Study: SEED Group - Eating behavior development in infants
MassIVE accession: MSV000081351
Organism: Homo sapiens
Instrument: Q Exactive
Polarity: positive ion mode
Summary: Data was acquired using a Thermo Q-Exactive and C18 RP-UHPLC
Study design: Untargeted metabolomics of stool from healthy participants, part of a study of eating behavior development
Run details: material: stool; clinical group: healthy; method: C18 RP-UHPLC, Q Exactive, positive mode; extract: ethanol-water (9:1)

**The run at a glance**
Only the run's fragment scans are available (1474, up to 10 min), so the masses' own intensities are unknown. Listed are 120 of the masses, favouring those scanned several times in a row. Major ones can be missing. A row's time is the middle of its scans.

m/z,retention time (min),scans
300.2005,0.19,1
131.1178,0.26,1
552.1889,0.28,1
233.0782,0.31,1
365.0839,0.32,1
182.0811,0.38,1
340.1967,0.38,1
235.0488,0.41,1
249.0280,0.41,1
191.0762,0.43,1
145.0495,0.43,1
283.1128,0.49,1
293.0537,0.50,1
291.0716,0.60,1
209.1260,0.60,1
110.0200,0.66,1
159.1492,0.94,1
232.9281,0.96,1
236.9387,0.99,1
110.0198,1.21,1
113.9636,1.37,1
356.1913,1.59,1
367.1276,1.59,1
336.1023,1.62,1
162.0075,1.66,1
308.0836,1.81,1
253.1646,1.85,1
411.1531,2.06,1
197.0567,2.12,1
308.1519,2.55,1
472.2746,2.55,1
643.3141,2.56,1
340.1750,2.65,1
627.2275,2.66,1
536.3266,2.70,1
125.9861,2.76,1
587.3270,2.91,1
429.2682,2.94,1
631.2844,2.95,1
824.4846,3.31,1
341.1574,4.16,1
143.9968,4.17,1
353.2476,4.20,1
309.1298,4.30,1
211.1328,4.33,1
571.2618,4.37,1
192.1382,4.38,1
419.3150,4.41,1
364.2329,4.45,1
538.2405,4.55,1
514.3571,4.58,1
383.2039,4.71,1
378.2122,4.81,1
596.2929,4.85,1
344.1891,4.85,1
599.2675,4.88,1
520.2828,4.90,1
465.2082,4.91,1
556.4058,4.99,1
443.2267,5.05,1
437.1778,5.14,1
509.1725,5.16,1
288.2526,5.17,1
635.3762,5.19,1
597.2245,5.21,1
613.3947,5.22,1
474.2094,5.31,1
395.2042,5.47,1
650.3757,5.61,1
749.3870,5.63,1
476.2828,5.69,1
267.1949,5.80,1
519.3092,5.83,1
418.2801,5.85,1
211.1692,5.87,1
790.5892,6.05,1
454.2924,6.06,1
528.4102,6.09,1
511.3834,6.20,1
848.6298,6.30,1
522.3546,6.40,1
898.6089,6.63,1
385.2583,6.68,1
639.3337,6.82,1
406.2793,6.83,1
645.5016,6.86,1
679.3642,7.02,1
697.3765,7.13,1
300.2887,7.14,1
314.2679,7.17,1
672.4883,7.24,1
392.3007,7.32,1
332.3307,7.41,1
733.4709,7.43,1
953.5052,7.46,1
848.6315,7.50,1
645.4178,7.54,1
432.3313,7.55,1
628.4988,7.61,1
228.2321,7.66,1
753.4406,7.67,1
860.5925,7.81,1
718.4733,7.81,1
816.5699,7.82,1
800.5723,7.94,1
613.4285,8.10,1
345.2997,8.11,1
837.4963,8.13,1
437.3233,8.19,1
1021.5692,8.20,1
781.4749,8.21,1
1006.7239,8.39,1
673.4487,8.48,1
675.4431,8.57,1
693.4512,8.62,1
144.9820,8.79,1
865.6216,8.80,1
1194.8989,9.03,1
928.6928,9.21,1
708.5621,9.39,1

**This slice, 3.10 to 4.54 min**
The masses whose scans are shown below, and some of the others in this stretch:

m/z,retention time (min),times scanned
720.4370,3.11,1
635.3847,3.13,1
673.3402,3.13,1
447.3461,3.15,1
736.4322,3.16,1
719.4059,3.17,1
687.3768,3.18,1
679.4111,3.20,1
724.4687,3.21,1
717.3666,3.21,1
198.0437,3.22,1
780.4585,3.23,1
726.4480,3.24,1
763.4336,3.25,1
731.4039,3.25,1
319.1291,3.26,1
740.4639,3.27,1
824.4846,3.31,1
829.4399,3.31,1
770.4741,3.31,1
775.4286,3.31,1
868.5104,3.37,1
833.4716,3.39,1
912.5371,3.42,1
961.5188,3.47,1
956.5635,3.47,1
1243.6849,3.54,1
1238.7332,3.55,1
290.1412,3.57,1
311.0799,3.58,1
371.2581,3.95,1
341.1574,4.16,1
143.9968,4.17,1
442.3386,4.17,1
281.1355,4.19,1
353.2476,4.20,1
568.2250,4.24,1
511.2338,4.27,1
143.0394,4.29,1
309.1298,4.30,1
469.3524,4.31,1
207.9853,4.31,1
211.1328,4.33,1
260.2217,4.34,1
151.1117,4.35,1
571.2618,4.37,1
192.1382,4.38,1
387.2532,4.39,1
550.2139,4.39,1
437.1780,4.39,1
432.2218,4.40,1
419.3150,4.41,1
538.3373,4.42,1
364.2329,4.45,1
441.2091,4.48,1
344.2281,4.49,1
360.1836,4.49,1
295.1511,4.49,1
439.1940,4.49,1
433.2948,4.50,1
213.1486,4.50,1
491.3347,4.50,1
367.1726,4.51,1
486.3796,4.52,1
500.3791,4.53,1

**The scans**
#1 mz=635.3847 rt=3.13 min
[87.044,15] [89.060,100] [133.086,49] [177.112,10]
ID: [M+H]+ of C28H58O15, probably HO-PEG14-OH, OCCOCCOCCOCCOCCOCCOCCOCCOCCOCCOCCOCCOCCOCCO.
Candidates for C28H58O15 [M+H]+, with the chance of each:
- HO-PEG14-OH, OCCOCCOCCOCCOCCOCCOCCOCCOCCOCCOCCOCCOCCOCCO 83%
- other 17%
Annotated peaks:
- 87.044: C4H7O2+
- 89.060: C4H9O2+ (piece *CCOCCO)
- 177.112: C8H17O4+ (piece *CCOCCOCCOCCO)

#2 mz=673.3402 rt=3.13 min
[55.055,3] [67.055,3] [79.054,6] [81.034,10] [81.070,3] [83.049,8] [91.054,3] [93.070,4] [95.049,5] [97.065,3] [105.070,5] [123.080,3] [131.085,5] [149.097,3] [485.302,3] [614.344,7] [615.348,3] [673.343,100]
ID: Comes out with scan 1, and the two masses fit one molecule, C28H58O15, as [M+H]+ there and [M+K]+ here. From this scan alone: Low-mass fragments fit 149.097 C10H13O+, 131.085 C10H11+, 123.080 C8H11O+, 105.070 C8H9+, 97.065 C6H9O+, 95.049 C6H7O+, 93.070 C7H9+, 91.054 C7H7+, 83.049 C5H7O+, 81.070 C6H9+, 81.034 C5H5O+, 79.054 C6H7+, 67.055 C5H7+, 55.055 C4H7+.

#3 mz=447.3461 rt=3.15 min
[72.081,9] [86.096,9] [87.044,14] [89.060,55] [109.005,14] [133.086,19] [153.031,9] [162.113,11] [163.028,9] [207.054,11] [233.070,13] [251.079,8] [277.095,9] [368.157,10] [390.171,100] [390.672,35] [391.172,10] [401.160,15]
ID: Tentative composition C28H47O4+. Much of the strong signal is not assigned to this ion.

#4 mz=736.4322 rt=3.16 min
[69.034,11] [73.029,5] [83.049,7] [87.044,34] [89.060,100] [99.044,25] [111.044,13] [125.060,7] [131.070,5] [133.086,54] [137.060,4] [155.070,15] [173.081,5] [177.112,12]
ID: Likely formula C32H62O17 ([M+NH4]+, ion C32H66NO17+).
Candidates for C32H62O17 [M+NH4]+, with the chance of each:
- OCCOCCOCCOCCOCCOCCOCCOC1COC2C(OCCOCCOCCOCCOCCOCCO)COC12 (in silico) 12%
- other 88%
Annotated peaks:
- 69.034: C4H5O+
- 73.029: C3H5O2+
- 83.049: C5H7O+
- 87.044: C4H7O2+
- 89.060: C4H9O2+
- 99.044: C5H7O2+
- 111.044: C6H7O2+
- 125.060: C7H9O2+
- 131.070: C6H11O3+
- 137.060: C8H9O2+
- 155.070: C8H11O3+
- 173.081: C8H13O4+
- 177.112: C8H17O4+

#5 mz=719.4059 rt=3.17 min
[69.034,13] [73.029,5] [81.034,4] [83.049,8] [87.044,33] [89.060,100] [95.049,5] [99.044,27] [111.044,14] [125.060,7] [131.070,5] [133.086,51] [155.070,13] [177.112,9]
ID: Elutes with scan 4, and the two masses fit one molecule, C32H62O17, as [M+NH4]+ there and [M+H]+ here. That would make the ion C32H63O17+.
Annotated peaks:
- 69.034: C4H5O+
- 73.029: C3H5O2+
- 81.034: C5H5O+
- 83.049: C5H7O+
- 87.044: C4H7O2+
- 89.060: C4H9O2+
- 95.049: C6H7O+
- 99.044: C5H7O2+
- 111.044: C6H7O2+
- 125.060: C7H9O2+
- 131.070: C6H11O3+
- 155.070: C8H11O3+
- 177.112: C8H17O4+

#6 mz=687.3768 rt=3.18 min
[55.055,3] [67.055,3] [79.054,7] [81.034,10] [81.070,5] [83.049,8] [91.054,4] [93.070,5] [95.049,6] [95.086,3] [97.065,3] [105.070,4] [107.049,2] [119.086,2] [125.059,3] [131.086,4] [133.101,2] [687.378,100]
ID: Tentative composition C29H60NaO16+. Another ion of the same compound would help confirm this.
Annotated peaks:
- 55.055: C4H7+
- 67.055: C5H7+
- 79.054: C6H7+
- 81.034: C5H5O+
- 81.070: C6H9+
- 83.049: C5H7O+
- 91.054: C7H7+
- 93.070: C7H9+
- 95.049: C6H7O+
- 95.086: C7H11+
- 97.065: C6H9O+
- 105.070: C8H9+
- 107.049: C7H7O+
- 119.086: C9H11+
- 125.059: C7H9O2+
- 131.086: C10H11+
- 687.378: precursor

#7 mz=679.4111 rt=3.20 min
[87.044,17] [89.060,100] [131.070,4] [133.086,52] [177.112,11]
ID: [M+H]+ of C30H62O16, probably HO-PEG15-OH, OCCOCCOCCOCCOCCOCCOCCOCCOCCOCCOCCOCCOCCOCCOCCO.
Candidates for C30H62O16 [M+H]+, with the chance of each:
- HO-PEG15-OH, OCCOCCOCCOCCOCCOCCOCCOCCOCCOCCOCCOCCOCCOCCOCCO 86%
- other 14%
Annotated peaks:
- 87.044: C4H7O2+
- 89.060: C4H9O2+ (piece *CCOCCO)
- 131.070: C6H11O3+
- 177.112: C8H17O4+ (piece *CCOCCOCCOCCO)

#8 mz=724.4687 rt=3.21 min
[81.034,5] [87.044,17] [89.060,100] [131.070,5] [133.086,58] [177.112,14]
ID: Tentative composition C32H70NO16+.
Candidates for C32H66O16 [M+NH4]+, with the chance of each:
- OCCOCCOCCOCCOCCOCCOCCOCCCCOCCOCCOCCOCCOCCOCCOCCO (in silico) 11%
- CCOCCOCCOCCOCCOCCOCCOCCOCCOCCOCCOCCOCCOCCOCCOCCO 4%
- other 85%
Annotated peaks:
- 81.034: C5H5O+
- 87.044: C4H7O2+
- 89.060: C4H9O2+
- 131.070: C6H11O3+
- 177.112: C8H17O4+

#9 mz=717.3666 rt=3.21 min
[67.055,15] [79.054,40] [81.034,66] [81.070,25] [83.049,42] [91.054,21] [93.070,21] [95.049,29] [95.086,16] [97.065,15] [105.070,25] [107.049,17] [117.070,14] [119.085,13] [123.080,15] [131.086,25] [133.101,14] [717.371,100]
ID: Comes out with scan 7, and together they fit one molecule, C30H62O16, as [M+H]+ there and [M+K]+ here. Without that clue: Low-mass fragments fit 131.086 C10H11+, 123.080 C8H11O+, 119.085 C9H11+, 117.070 C9H9+, 107.049 C7H7O+, 105.070 C8H9+, 97.065 C6H9O+, 95.086 C7H11+, 95.049 C6H7O+, 93.070 C7H9+, 91.054 C7H7+, 83.049 C5H7O+, 81.070 C6H9+, 81.034 C5H5O+, 79.054 C6H7+, 67.055 C5H7+. Tentative formulas, best first: C35H57O15+, score 0.26.

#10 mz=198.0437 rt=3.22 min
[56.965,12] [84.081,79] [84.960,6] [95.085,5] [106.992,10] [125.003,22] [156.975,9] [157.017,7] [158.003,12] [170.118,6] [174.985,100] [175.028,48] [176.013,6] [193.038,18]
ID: Unknown.

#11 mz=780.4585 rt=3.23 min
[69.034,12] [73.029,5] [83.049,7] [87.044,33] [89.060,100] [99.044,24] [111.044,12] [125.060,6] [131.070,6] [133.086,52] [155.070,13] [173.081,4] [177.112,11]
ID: Low-mass fragments fit 155.070 C8H11O3+, 131.070 C6H11O3+, 125.060 C7H9O2+, 111.044 C6H7O2+, 99.044 C5H7O2+, 89.060 C4H9O2+, 87.044 C4H7O2+, 83.049 C5H7O+, 73.029 C3H5O2+, 69.034 C4H5O+.

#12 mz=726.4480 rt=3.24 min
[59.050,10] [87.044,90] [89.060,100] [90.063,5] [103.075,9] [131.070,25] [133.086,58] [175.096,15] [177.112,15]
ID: Likely formula C31H64O17 ([M+NH4]+, ion C31H68NO17+).
Annotated peaks:
- 59.050: C3H7O+
- 87.044: C4H7O2+
- 89.060: C4H9O2+
- 103.075: C5H11O2+
- 131.070: C6H11O3+
- 175.096: C8H15O4+
- 177.112: C8H17O4+

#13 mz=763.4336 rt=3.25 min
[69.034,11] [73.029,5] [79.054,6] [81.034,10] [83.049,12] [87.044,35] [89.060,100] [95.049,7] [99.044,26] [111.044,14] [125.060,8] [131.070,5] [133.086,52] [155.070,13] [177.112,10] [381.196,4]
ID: Low-mass fragments fit 155.070 C8H11O3+, 131.070 C6H11O3+, 125.060 C7H9O2+, 111.044 C6H7O2+, 99.044 C5H7O2+, 95.049 C6H7O+, 89.060 C4H9O2+, 87.044 C4H7O2+, 83.049 C5H7O+, 81.034 C5H5O+, 79.054 C6H7+, 69.034 C4H5O+.

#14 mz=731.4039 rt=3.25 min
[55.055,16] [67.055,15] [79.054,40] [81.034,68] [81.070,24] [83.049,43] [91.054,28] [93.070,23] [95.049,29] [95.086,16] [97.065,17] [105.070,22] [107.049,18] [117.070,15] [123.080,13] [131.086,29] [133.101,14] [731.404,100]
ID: Comes out with scan 12, and together they fit one molecule, C31H64O17, as [M+NH4]+ there and [M+Na]+ here. So this ion is probably C31H64NaO17+.
Annotated peaks:
- 55.055: C4H7+
- 67.055: C5H7+
- 79.054: C6H7+
- 81.034: C5H5O+
- 81.070: C6H9+
- 83.049: C5H7O+
- 91.054: C7H7+
- 93.070: C7H9+
- 95.049: C6H7O+
- 95.086: C7H11+
- 97.065: C6H9O+
- 105.070: C8H9+
- 107.049: C7H7O+
- 117.070: C9H9+
- 123.080: C8H11O+
- 131.086: C10H11+
- 731.404: precursor

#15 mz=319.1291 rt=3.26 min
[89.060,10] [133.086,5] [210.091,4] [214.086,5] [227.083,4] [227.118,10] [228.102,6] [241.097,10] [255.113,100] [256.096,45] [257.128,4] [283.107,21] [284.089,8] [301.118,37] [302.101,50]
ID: Likely formula C16H18N2O5 ([M+H]+, ion C16H19N2O5+).
Candidates for C16H18N2O5 [M+H]+, with the chance of each:
- C=CC1=C(C)C(=O)NC1=CC1(O)NC(=O)C(CCC(=O)O)=C1C 16%
- C=CC1=C(C)C(=O)NC1(O)C=C1NC(=O)C(CCC(=O)O)=C1C 15%
- C=CC1=C(C)C(O)(C=C2NC(=O)C(CCC(=O)O)=C2C)NC1=O 12%
- C=CC1=C(C)C(=CC2(O)NC(=O)C(CCC(=O)O)=C2C)NC1=O 12%
- other 45%
Annotated peaks:
- 89.060: C4H9O2+
- 210.091: C14H12NO+
- 214.086: C13H12NO2+
- 227.118: C14H15N2O+
- 228.102: C14H14NO2+
- 241.097: C14H13N2O2+
- 255.113: C15H15N2O2+
- 256.096: C15H14NO3+
- 257.128: C15H17N2O2+
- 283.107: C16H15N2O3+
- 301.118: C16H17N2O4+

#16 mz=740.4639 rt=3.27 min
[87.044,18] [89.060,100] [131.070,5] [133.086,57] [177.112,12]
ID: [M+NH4]+ of C32H66O17, probably HO-PEG16-OH, OCCOCCOCCOCCOCCOCCOCCOCCOCCOCCOCCOCCOCCOCCOCCOCCO.
Candidates for C32H66O17 [M+NH4]+, with the chance of each:
- HO-PEG16-OH, OCCOCCOCCOCCOCCOCCOCCOCCOCCOCCOCCOCCOCCOCCOCCOCCO 84%
- other 16%
Annotated peaks:
- 87.044: C4H7O2+
- 89.060: C4H9O2+ (piece *CCOCCO)
- 131.070: C6H11O3+
- 177.112: C8H17O4+ (piece *CCOCCOCCOCCO)

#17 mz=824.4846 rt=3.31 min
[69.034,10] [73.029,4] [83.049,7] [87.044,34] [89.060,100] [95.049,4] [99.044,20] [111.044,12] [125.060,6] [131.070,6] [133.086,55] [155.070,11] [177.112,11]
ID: Tentative composition C36H74NO19+.
Candidates for C36H70O19 [M+NH4]+, with the chance of each:
- OCCOCCOCCOCCOCCOCCOCCOCCOC1COC2C(OCCOCCOCCOCCOCCOCCOCCO)COC12 (in silico) 9%
- OCCOCCOCCOCCOCCOCCOCCOCCOCCOC1COC2C(OCCOCCOCCOCCOCCOCCO)COC12 (in silico) 3%
- other 88%
Annotated peaks:
- 69.034: C4H5O+
- 73.029: C3H5O2+
- 83.049: C5H7O+
- 87.044: C4H7O2+
- 89.060: C4H9O2+
- 95.049: C6H7O+
- 99.044: C5H7O2+
- 111.044: C6H7O2+
- 125.060: C7H9O2+
- 131.070: C6H11O3+
- 155.070: C8H11O3+
- 177.112: C8H17O4+

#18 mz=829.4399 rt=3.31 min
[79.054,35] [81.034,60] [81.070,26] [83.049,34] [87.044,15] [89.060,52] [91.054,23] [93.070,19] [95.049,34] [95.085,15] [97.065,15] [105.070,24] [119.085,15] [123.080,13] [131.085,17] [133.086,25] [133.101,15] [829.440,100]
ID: Low-mass fragments fit 131.085 C10H11+, 123.080 C8H11O+, 119.085 C9H11+, 105.070 C8H9+, 97.065 C6H9O+, 95.085 C7H11+, 95.049 C6H7O+, 93.070 C7H9+, 91.054 C7H7+, 89.060 C4H9O2+, 87.044 C4H7O2+, 83.049 C5H7O+, 81.070 C6H9+, 81.034 C5H5O+, 79.054 C6H7+.

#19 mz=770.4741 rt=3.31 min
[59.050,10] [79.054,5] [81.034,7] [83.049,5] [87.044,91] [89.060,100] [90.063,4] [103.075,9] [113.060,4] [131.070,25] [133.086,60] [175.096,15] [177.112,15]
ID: Tentative composition C33H72NO18+.
Annotated peaks:
- 59.050: C3H7O+
- 79.054: C6H7+
- 81.034: C5H5O+
- 83.049: C5H7O+
- 87.044: C4H7O2+
- 89.060: C4H9O2+
- 103.075: C5H11O2+
- 113.060: C6H9O2+
- 131.070: C6H11O3+
- 175.096: C8H15O4+
- 177.112: C8H17O4+

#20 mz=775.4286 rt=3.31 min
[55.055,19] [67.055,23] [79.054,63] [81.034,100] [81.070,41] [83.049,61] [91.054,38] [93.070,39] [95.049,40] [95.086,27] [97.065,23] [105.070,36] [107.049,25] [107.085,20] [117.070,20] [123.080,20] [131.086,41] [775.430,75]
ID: Low-mass fragments fit 131.086 C10H11+, 123.080 C8H11O+, 117.070 C9H9+, 107.085 C8H11+, 107.049 C7H7O+, 105.070 C8H9+, 97.065 C6H9O+, 95.086 C7H11+, 95.049 C6H7O+, 93.070 C7H9+, 91.054 C7H7+, 83.049 C5H7O+, 81.070 C6H9+, 81.034 C5H5O+, 79.054 C6H7+, 67.055 C5H7+, 55.055 C4H7+. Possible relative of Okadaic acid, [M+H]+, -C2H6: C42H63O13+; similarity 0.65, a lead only.

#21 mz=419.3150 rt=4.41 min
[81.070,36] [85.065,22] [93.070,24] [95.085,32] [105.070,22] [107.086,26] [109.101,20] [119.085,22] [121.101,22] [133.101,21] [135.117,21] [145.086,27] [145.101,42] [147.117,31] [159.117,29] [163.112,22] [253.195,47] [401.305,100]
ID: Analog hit: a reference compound | CCOC(=O)CCC(C)C1CCC2C3CCC4CC(O)CCC4(C)C3CC(O)C12C | [M+H-H2O]+ | delta +15.9949 | +O. 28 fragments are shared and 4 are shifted. That gives C26H43O4+. The scaffold is a hypothesis.
Annotated peaks:
- 81.070: C6H9+
- 85.065: C5H9O+
- 93.070: C7H9+
- 95.085: C7H11+
- 105.070: C8H9+
- 107.086: C8H11+
- 109.101: C8H13+
- 119.085: C9H11+
- 135.117: C10H15+
- 145.101: C11H13+
- 147.117: C11H15+
- 159.117: C12H15+
- 163.112: C11H15O+
- 401.305: C26H41O3+

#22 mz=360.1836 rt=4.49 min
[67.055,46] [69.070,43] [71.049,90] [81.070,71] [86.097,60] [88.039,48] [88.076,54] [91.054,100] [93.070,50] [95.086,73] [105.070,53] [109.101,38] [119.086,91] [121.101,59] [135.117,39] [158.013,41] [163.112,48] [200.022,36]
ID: Tentative composition C17H30NO5S+. Another ion of the same compound would help confirm this.
Annotated peaks:
- 67.055: C5H7+
- 69.070: C5H9+
- 71.049: C4H7O+
- 81.070: C6H9+
- 86.097: C5H12N+
- 88.039: C3H6NO2+
- 88.076: C4H10NO+
- 91.054: C7H7+
- 93.070: C7H9+
- 95.086: C7H11+
- 105.070: C8H9+
- 109.101: C8H13+
- 119.086: C9H11+
- 135.117: C10H15+
- 158.013: C2H8NO5S+
- 163.112: C11H15O+

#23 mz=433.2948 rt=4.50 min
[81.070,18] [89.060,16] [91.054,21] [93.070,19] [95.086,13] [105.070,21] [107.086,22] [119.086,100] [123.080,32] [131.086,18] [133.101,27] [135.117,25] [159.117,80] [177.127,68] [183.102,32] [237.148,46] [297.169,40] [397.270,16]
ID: Tentative composition C26H41O5+.
Annotated peaks:
- 81.070: C6H9+
- 91.054: C7H7+
- 93.070: C7H9+
- 95.086: C7H11+
- 105.070: C8H9+
- 107.086: C8H11+
- 119.086: C9H11+
- 123.080: C8H11O+
- 131.086: C10H11+
- 135.117: C10H15+
- 159.117: C12H15+
- 177.127: C12H17O+
- 183.102: C10H15O3+
- 237.148: C14H21O3+
- 297.169: C16H25O5+

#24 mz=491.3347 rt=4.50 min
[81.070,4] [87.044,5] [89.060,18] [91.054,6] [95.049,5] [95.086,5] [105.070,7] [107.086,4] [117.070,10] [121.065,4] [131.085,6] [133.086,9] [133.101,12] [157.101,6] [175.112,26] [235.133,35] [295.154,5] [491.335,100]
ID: Likely formula C27H48O6 ([M+Na]+, ion C27H48NaO6+). Another ion of the same compound would help confirm this.
Annotated peaks:
- 81.070: C6H9+
- 87.044: C4H7O2+
- 91.054: C7H7+
- 95.049: C6H7O+
- 95.086: C7H11+
- 105.070: C8H9+
- 107.086: C8H11+
- 117.070: C9H9+
- 121.065: C8H9O+
- 131.085: C10H11+
- 157.101: C12H13+
- 175.112: C12H15O+
- 235.133: C14H19O3+
- 295.154: C16H23O5+
- 491.335: precursor

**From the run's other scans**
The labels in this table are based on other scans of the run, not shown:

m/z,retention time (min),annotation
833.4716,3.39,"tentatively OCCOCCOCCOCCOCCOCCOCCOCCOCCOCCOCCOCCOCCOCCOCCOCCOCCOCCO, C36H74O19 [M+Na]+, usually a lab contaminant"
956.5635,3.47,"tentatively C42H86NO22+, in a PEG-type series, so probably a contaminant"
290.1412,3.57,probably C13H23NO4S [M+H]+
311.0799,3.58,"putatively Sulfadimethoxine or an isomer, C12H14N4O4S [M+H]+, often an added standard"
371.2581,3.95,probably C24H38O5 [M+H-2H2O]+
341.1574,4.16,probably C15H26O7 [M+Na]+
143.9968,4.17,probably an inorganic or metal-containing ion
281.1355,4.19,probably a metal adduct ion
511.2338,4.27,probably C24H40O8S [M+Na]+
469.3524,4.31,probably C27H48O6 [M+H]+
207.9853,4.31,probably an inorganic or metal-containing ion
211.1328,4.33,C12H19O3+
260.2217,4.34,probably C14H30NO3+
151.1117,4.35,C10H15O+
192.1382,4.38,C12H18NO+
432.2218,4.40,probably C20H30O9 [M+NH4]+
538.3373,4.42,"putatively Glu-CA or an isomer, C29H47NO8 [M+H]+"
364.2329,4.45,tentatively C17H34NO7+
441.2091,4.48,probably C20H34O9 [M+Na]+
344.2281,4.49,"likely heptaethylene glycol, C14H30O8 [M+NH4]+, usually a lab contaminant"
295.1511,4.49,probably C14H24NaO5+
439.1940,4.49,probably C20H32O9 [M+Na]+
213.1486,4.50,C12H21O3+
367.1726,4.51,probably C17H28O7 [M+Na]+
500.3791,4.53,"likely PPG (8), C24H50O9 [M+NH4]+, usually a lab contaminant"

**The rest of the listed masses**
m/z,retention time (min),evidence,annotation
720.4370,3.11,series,"probably an ethoxylated polymer, one of a series with steps of C2H4O"
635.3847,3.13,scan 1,"likely HO-PEG14-OH, C28H58O15 [M+H]+, usually a lab contaminant"
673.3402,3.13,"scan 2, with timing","probably [M+K]+ of the molecule that gives 635.3847 (likely HO-PEG14-OH), usually a lab contaminant"
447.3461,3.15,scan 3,tentatively C28H47O4+ (the spectrum may be mixed)
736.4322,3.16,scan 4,"probably C32H62O17 [M+NH4]+, in a PEG-type series, so probably a contaminant"
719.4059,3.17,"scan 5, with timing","probably [M+H]+ of the molecule that gives 736.4322 (C32H62O17), in a PEG-type series, so probably a contaminant"
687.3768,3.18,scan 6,tentatively C29H60NaO16+
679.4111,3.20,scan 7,"likely HO-PEG15-OH, C30H62O16 [M+H]+, usually a lab contaminant"
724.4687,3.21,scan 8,"tentatively C32H70NO16+, in a PEG-type series, so probably a contaminant"
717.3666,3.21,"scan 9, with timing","probably [M+K]+ of the molecule that gives 679.4111 (likely HO-PEG15-OH), usually a lab contaminant"
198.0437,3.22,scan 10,no label
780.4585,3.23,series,"probably an ethoxylated polymer, one of a series with steps of C2H4O"
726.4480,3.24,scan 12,probably C31H64O17 [M+NH4]+
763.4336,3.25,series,"probably an ethoxylated polymer, one of a series with steps of C2H4O"
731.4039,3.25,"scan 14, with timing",probably [M+Na]+ of the molecule that gives 726.4480 (C31H64O17)
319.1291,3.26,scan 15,probably C16H18N2O5 [M+H]+
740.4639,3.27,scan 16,"likely HO-PEG16-OH, C32H66O17 [M+NH4]+, usually a lab contaminant"
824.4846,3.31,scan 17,"tentatively C36H74NO19+, in a PEG-type series, so probably a contaminant"
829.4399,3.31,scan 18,no label
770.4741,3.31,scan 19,tentatively C33H72NO18+
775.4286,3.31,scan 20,no label
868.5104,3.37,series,"probably an ethoxylated polymer, one of a series with steps of C2H4O"
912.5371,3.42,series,"probably an ethoxylated polymer, one of a series with steps of C2H4O"
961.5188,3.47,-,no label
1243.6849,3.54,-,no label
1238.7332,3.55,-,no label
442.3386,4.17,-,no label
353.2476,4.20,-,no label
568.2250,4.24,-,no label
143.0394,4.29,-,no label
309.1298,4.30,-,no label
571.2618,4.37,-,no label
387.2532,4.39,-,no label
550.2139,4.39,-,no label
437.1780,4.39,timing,probably [M+Na]+ of the molecule that gives 432.2218 (C20H30O9)
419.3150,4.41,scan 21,C26H43O4+
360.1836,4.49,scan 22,tentatively C17H30NO5S+
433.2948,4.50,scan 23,tentatively C26H41O5+
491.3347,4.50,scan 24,probably C27H48O6 [M+Na]+
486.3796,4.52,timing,probably [M+NH4]+ of the molecule that gives 491.3347 (C27H48O6)

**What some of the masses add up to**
- At 3.13 min, 2 masses probably come from one molecule, likely HO-PEG14-OH (C28H58O15), usually a lab contaminant: 635.3847 [M+H]+ and 673.3402 [M+K]+.
- At 3.16 min, 2 masses probably come from one molecule, C32H62O17, in a PEG-type series, so probably a contaminant: 736.4322 [M+NH4]+ and 719.4059 [M+H]+.
- At 3.20 min, 2 masses probably come from one molecule, likely HO-PEG15-OH (C30H62O16), usually a lab contaminant: 679.4111 [M+H]+ and 717.3666 [M+K]+.
- At 3.24 min, 2 masses probably come from one molecule, C31H64O17: 726.4480 [M+NH4]+ and 731.4039 [M+Na]+.
- At 4.40 min, 2 masses probably come from one molecule, C20H30O9: 432.2218 [M+NH4]+ and 437.1780 [M+Na]+.
- At 4.50 min, 2 masses probably come from one molecule, C27H48O6: 491.3347 [M+Na]+ and 486.3796 [M+NH4]+.